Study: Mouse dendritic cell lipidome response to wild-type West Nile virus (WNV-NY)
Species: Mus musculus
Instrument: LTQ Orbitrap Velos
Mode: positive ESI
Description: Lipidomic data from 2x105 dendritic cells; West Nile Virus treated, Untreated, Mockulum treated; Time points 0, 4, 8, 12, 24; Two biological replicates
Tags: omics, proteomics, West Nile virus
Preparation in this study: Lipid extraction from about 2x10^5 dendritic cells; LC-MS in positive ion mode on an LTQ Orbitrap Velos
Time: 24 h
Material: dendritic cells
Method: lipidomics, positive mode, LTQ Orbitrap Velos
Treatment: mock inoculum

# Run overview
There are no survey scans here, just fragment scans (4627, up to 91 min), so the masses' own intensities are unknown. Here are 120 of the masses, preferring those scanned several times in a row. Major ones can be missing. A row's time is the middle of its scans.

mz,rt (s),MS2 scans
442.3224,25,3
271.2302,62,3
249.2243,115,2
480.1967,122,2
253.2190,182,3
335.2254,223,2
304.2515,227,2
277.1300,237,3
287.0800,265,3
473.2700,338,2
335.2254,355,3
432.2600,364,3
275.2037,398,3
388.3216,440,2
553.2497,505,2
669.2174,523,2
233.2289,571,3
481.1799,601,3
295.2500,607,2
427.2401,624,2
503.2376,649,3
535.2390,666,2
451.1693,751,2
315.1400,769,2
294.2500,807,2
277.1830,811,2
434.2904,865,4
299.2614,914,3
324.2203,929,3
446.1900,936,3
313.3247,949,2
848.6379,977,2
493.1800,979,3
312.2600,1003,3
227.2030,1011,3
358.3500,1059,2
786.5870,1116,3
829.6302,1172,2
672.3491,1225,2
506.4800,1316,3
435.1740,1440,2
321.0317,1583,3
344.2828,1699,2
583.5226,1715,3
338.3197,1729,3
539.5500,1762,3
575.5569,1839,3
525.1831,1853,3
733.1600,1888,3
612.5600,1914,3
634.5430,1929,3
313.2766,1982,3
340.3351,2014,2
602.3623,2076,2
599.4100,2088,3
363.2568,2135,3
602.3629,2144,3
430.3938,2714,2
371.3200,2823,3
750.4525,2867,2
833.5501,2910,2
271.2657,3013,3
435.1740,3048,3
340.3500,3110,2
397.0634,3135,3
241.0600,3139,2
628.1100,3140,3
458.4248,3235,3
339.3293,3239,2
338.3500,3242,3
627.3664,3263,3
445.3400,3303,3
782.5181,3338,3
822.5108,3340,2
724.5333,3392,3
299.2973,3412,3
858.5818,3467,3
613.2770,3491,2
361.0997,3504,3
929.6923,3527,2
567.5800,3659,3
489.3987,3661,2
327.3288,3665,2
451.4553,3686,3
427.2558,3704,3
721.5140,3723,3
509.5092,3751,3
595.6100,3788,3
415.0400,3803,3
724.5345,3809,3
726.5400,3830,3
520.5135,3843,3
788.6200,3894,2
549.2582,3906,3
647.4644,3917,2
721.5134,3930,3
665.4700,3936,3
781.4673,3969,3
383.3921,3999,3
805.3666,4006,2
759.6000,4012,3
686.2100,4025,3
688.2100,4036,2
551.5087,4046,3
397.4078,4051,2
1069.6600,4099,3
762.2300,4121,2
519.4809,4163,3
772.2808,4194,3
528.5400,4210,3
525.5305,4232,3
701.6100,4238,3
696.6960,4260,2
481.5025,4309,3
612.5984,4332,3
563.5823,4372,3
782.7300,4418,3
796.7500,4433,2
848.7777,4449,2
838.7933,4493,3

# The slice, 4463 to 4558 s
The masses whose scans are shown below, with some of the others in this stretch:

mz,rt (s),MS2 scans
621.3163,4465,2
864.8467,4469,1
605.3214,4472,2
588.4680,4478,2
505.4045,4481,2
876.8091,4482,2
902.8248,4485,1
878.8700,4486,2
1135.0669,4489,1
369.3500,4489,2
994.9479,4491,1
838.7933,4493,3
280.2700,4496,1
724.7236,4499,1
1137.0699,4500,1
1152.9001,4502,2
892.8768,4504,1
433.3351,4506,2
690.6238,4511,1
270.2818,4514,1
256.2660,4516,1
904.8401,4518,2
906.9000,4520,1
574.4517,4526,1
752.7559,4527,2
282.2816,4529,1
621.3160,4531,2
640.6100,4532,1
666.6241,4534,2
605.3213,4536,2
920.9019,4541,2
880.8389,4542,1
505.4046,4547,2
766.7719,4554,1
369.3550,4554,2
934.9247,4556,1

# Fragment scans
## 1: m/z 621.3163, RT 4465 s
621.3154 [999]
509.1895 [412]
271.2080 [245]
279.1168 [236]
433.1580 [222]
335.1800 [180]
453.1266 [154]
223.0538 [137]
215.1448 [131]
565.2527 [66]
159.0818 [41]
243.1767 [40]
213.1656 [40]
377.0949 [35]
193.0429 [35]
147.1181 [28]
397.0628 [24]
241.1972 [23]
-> C33H51O7P2+; most likely C33H50O7P2 as [M+H]+. No structure assigned. Likely class: Benzene and substituted derivatives.
Peaks: 621.3154: precursor | 565.2527: C29H43O7P2+ (loss of C4H8) | 509.1895: C25H35O7P2+ | 453.1266: C21H27O7P2+ | 433.1580: C19H31O7P2+ | 397.0628: C17H19O7P2+ | 377.0949: C15H23O7P2+ | 335.1800: C19H28O3P+ | 279.1168: C15H20O3P+ | 271.2080: C19H27O+ | 243.1767: C17H23O+ | 241.1972: C18H25+ | 223.0538: C11H12O3P+ | 215.1448: C15H19O+ | 213.1656: C16H21+ | 159.0818: C11H11O+ | 147.1181: C11H15+

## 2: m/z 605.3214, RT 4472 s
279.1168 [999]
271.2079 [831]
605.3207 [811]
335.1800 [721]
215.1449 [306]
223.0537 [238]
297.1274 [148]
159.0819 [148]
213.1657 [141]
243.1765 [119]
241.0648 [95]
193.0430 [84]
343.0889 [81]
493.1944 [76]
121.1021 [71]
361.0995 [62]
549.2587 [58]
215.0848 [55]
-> [M+H]+, C33H50O6P2, CC(C)(C)c1ccc(OP2OCC3(CO2)COP(Oc2ccc(C(C)(C)C)cc2C(C)(C)C)OC3)c(C(C)(C)C)c1, Bis (2,4-di-tert-butylphenyl) pentaerythritol diphosphite [level 2].
Peaks: 605.3207: precursor | 335.1800: C19H28O3P+ | 279.1168: C15H20O3P+ | 271.2079: C19H27O+ | 243.1765: C17H23O+ | 223.0537: C11H12O3P+ | 215.1449: C15H19O+ | 213.1657: C16H21+ | 159.0819: C11H11O+

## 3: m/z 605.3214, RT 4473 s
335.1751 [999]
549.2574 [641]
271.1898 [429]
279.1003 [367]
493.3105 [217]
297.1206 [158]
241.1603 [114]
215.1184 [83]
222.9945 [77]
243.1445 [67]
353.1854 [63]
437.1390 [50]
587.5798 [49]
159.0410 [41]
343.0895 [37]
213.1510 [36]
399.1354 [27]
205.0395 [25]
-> Composition C33H51O6P2+; not identified further. This scan alone may not settle the call.

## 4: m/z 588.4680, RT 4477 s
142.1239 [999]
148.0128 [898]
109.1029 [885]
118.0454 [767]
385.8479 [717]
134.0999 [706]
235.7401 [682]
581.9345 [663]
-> Tentative composition C36H62NO5+.

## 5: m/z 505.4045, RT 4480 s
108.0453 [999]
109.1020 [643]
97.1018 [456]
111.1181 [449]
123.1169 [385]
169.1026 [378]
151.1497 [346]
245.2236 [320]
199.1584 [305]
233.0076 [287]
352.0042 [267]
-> Tentative composition C30H53N2O4+.
Peaks: 169.1026: C13H13+ | 151.1497: C11H19+ | 111.1181: C8H15+ | 109.1020: C8H13+ | 108.0453: C6H6NO+ | 97.1018: C7H13+

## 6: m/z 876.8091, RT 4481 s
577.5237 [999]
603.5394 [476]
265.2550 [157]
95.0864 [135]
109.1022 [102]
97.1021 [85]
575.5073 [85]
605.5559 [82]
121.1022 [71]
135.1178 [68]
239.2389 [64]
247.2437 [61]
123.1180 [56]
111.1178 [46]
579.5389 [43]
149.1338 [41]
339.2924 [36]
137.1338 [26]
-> Lipid: TG 52:2 (C55H102O6, [M+NH4]+).
Peaks: 605.5559: C39H73O4+ | 603.5394: C39H71O4+ | 579.5389: C37H71O4+ | 577.5237: C37H69O4+ | 575.5073: C37H67O4+ | 265.2550: C18H33O+ | 247.2437: C18H31+ | 239.2389: C16H31O+ | 149.1338: C11H17+ | 135.1178: C10H15+ | 123.1180: C9H15+ | 121.1022: C9H13+ | 111.1178: C8H15+ | 109.1022: C8H13+ | 97.1021: C7H13+ | 95.0864: C7H11+

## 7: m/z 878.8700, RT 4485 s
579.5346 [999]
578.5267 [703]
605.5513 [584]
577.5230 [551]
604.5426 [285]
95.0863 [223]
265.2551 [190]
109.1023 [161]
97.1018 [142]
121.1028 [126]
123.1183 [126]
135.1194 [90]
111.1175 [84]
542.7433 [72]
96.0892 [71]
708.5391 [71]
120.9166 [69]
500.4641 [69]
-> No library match. No formula scored well. Fragments with one fitting formula: 123.1183 C9H15+, 111.1175 C8H15+, 109.1023 C8H13+, 97.1018 C7H13+, 95.0863 C7H11+.

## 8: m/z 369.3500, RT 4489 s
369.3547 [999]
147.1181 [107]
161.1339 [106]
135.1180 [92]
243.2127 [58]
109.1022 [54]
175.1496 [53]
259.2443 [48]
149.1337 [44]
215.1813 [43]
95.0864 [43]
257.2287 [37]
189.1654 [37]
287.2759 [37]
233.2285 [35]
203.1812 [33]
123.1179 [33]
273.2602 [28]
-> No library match. No formula scored well. Fragments with one fitting formula: 161.1339 C12H17+, 149.1337 C11H17+, 147.1181 C11H15+, 135.1180 C10H15+, 123.1179 C9H15+, 109.1022 C8H13+, 95.0864 C7H11+.

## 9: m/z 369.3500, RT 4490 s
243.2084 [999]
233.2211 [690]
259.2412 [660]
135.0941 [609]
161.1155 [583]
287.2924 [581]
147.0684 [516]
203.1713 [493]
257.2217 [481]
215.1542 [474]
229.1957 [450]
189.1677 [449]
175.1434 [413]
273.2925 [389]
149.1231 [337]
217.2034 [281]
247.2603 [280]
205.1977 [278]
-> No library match. No formula scored well. Fragments with one fitting formula: 147.0684 C7H7N4+.

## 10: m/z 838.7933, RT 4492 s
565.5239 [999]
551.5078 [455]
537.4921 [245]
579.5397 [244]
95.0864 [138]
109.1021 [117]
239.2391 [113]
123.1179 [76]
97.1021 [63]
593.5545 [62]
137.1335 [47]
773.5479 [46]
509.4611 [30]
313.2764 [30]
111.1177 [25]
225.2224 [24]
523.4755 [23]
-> Lipid: TG 49:0 (C52H100O6, [M+NH4]+). Sum composition; the individual chains are not resolved.
Peaks: 593.5545: C38H73O4+ | 579.5397: C37H71O4+ | 565.5239: C36H69O4+ | 551.5078: C35H67O4+ | 537.4921: C34H65O4+ | 239.2391: C16H31O+ | 137.1335: C10H17+ | 123.1179: C9H15+ | 109.1021: C8H13+ | 97.1021: C7H13+ | 95.0864: C7H11+

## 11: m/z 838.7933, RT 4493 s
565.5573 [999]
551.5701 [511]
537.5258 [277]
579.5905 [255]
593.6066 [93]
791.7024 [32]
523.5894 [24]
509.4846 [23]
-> Tentative composition C52H104NO6+.

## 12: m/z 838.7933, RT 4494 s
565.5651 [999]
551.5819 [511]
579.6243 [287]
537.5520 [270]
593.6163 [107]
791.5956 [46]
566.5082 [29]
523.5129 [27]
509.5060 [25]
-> Composition C52H104NO6+; not identified further. This scan alone may not settle the call.

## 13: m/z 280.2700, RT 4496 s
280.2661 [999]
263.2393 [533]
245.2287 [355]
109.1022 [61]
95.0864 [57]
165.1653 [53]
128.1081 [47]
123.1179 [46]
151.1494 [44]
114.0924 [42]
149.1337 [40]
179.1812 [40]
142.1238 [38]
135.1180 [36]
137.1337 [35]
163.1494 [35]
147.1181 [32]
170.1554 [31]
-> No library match. No formula scored well.

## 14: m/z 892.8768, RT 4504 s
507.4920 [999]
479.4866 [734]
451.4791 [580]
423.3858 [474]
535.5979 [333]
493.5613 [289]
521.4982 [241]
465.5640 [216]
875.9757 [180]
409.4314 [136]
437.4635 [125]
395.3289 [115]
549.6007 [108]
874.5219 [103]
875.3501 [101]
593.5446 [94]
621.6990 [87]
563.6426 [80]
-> Tentative composition C57H114NO5+.

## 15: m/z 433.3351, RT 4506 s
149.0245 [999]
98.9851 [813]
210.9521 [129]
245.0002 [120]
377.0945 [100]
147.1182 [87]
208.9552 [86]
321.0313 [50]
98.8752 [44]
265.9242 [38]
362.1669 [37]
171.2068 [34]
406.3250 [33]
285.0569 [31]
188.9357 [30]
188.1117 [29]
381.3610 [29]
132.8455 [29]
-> Tentative composition C27H45O4+. This scan alone may not settle the call.

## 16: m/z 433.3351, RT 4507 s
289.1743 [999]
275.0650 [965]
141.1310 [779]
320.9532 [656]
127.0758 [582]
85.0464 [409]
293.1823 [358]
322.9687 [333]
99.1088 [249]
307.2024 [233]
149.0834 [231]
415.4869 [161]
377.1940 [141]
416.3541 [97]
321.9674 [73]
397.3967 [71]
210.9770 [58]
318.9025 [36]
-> Tentative composition C27H45O4+. Much of the strong signal is not assigned to this ion.

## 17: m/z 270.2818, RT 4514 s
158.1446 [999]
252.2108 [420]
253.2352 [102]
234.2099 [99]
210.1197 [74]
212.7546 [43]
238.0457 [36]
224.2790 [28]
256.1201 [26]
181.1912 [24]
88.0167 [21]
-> Tentative composition C17H36NO+. This scan alone may not settle the call. Much of the strong signal is not assigned to this ion.

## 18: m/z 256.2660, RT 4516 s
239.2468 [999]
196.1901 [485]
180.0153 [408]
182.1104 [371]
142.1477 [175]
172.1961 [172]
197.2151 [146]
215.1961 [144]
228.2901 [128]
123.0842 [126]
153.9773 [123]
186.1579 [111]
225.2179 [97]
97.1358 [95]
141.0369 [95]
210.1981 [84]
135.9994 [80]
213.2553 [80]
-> Tentative composition C16H34NO+. Much of the strong signal is not assigned to this ion.

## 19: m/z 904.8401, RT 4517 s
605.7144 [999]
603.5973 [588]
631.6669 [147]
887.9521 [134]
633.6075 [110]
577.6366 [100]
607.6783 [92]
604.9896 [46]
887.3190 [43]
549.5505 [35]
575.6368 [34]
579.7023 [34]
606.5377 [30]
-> Tentative composition C57H110NO6+.

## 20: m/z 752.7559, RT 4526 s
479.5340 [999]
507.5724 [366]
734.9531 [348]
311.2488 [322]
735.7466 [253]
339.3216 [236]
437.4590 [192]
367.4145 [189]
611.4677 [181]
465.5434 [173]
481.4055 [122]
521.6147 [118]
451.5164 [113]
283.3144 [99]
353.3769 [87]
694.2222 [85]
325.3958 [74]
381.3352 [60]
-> Tentative composition C48H98NO4+. This scan alone may not settle the call. Much of the strong signal is not assigned to this ion.

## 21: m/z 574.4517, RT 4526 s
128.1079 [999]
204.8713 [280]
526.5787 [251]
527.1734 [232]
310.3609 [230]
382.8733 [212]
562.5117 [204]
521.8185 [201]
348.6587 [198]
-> Tentative composition C35H60NO5+.

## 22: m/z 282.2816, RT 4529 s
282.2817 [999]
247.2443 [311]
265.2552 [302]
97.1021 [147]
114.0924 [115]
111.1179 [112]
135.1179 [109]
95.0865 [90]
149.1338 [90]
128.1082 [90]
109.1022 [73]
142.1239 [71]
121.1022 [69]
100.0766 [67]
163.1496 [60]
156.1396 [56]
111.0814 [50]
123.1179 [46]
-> Tentatively the lipid FA 18:1 amide (C18H35NO, [M+H]+).
Peaks: 282.2817: precursor | 265.2552: C18H33O+ (loss of NH3) | 247.2443: C18H31+ (loss of H2O + NH3) | 156.1396: C9H18NO+ | 149.1338: C11H17+ | 142.1239: C8H16NO+ | 135.1179: C10H15+ | 128.1082: C7H14NO+ | 123.1179: C9H15+ | 121.1022: C9H13+ | 114.0924: C6H12NO+ | 111.1179: C8H15+ | 111.0814: C7H11O+ | 109.1022: C8H13+ | 100.0766: C5H10NO+ | 97.1021: C7H13+ | 95.0865: C7H11+

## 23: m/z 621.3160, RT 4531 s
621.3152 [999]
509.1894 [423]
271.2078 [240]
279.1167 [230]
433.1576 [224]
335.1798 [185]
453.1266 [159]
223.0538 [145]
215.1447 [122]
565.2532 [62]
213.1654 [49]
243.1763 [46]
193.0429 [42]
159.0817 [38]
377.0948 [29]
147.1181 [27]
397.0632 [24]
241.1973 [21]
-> C33H51O7P2+; most likely C33H50O7P2 as [M+H]+. No structure assigned. Likely class: Benzene and substituted derivatives.
Peaks: 621.3152: precursor | 565.2532: C29H43O7P2+ (loss of C4H8) | 509.1894: C25H35O7P2+ | 453.1266: C21H27O7P2+ | 433.1576: C19H31O7P2+ | 397.0632: C17H19O7P2+ | 377.0948: C15H23O7P2+ | 335.1798: C19H28O3P+ | 279.1167: C15H20O3P+ | 271.2078: C19H27O+ | 243.1763: C17H23O+ | 241.1973: C18H25+ | 223.0538: C11H12O3P+ | 215.1447: C15H19O+ | 213.1654: C16H21+ | 159.0817: C11H11O+ | 147.1181: C11H15+

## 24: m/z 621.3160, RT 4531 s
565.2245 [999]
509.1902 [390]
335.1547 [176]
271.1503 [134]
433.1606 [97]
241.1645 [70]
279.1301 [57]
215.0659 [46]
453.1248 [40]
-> Composition C33H51O7P2+; not identified further. This scan alone may not settle the call.

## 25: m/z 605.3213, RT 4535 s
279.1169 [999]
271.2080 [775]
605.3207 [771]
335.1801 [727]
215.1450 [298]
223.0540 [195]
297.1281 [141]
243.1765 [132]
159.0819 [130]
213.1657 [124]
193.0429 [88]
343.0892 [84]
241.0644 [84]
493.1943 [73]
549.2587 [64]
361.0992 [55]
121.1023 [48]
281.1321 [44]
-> [M+H]+ of Bis (2,4-di-tert-butylphenyl) pentaerythritol diphosphite (C33H50O6P2); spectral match. P1(Oc2ccc(C(C)(C)C)cc2C(C)(C)C)OCC2(CO1)COP(Oc1ccc(C(C)(C)C)cc1C(C)(C)C)OC2.
Peaks: 605.3207: precursor | 335.1801: C19H28O3P+ | 279.1169: C15H20O3P+ | 271.2080: C19H27O+ | 243.1765: C17H23O+ | 223.0540: C11H12O3P+ | 215.1450: C15H19O+ | 213.1657: C16H21+ | 159.0819: C11H11O+

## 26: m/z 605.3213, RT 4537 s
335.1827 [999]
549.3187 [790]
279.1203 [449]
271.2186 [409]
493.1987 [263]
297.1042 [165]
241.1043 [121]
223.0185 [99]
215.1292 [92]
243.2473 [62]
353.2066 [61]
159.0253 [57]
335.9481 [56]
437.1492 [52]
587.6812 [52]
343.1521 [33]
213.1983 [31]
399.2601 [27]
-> Composition C33H51O6P2+; not identified further. This scan alone may not settle the call.

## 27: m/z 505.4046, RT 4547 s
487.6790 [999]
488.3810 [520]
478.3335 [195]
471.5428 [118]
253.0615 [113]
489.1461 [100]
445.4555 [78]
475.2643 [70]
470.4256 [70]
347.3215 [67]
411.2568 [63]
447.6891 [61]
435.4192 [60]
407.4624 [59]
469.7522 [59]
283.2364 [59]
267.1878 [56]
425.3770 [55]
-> Tentative composition C30H53N2O4+. Much of the strong signal is not assigned to this ion.

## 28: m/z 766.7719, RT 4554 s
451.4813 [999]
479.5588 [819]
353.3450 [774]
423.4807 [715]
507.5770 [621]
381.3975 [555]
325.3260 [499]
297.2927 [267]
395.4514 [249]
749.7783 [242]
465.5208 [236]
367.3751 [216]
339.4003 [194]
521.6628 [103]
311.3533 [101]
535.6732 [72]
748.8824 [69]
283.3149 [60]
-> Tentative composition C49H100NO4+.

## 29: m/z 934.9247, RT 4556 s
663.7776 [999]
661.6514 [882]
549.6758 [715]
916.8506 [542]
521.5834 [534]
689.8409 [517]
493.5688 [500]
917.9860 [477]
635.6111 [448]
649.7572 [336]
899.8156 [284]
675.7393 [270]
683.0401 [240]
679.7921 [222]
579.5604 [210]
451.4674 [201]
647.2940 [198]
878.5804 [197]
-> Tentative composition C60H120NO5+.

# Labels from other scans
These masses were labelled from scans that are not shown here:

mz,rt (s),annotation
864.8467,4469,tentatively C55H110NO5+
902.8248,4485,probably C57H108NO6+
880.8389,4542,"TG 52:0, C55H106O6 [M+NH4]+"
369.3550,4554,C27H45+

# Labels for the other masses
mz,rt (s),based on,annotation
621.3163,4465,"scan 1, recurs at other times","probably C33H50O7P2 [M+H]+ (perhaps background, or a peak's tail)"
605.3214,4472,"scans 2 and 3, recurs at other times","putatively Bis (2,4-di-tert-butylphenyl) pentaerythritol diphosphite, C33H50O6P2 [M+H]+, usually a lab contaminant (perhaps background, or a peak's tail)"
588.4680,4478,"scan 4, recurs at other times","tentatively C36H62NO5+ (perhaps background, or a peak's tail)"
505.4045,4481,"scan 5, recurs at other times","tentatively C30H53N2O4+ (perhaps background, or a peak's tail)"
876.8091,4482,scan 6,"TG 52:2, C55H102O6 [M+NH4]+"
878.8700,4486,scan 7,unassigned
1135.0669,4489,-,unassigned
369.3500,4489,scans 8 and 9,unassigned
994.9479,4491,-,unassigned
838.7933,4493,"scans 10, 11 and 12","TG 49:0, C52H100O6 [M+NH4]+"
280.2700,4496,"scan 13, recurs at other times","unassigned (perhaps background, or a peak's tail)"
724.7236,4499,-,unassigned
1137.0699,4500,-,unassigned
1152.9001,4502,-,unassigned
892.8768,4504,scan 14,tentatively C57H114NO5+
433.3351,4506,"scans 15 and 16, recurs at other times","tentatively C27H45O4+ (perhaps background, or a peak's tail)"
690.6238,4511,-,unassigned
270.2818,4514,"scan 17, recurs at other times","tentatively C17H36NO+ (the spectrum may be mixed) (perhaps background, or a peak's tail)"
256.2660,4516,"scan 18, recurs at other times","tentatively C16H34NO+ (the spectrum may be mixed) (perhaps background, or a peak's tail)"
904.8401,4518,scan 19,tentatively C57H110NO6+
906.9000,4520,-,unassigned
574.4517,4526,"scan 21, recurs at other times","tentatively C35H60NO5+ (perhaps background, or a peak's tail)"
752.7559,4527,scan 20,tentatively C48H98NO4+ (the spectrum may be mixed)
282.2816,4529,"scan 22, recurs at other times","tentatively FA 18:1 amide, C18H35NO [M+H]+, usually a lab contaminant (perhaps background, or a peak's tail)"
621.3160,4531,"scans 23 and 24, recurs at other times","probably C33H50O7P2 [M+H]+ (perhaps background, or a peak's tail)"
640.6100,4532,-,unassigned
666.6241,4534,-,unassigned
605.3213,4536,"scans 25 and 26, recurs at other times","putatively Bis (2,4-di-tert-butylphenyl) pentaerythritol diphosphite, C33H50O6P2 [M+H]+, usually a lab contaminant (perhaps background, or a peak's tail)"
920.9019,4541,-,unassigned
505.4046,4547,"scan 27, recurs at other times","tentatively C30H53N2O4+ (the spectrum may be mixed) (perhaps background, or a peak's tail)"
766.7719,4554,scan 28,tentatively C49H100NO4+
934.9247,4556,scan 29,tentatively C60H120NO5+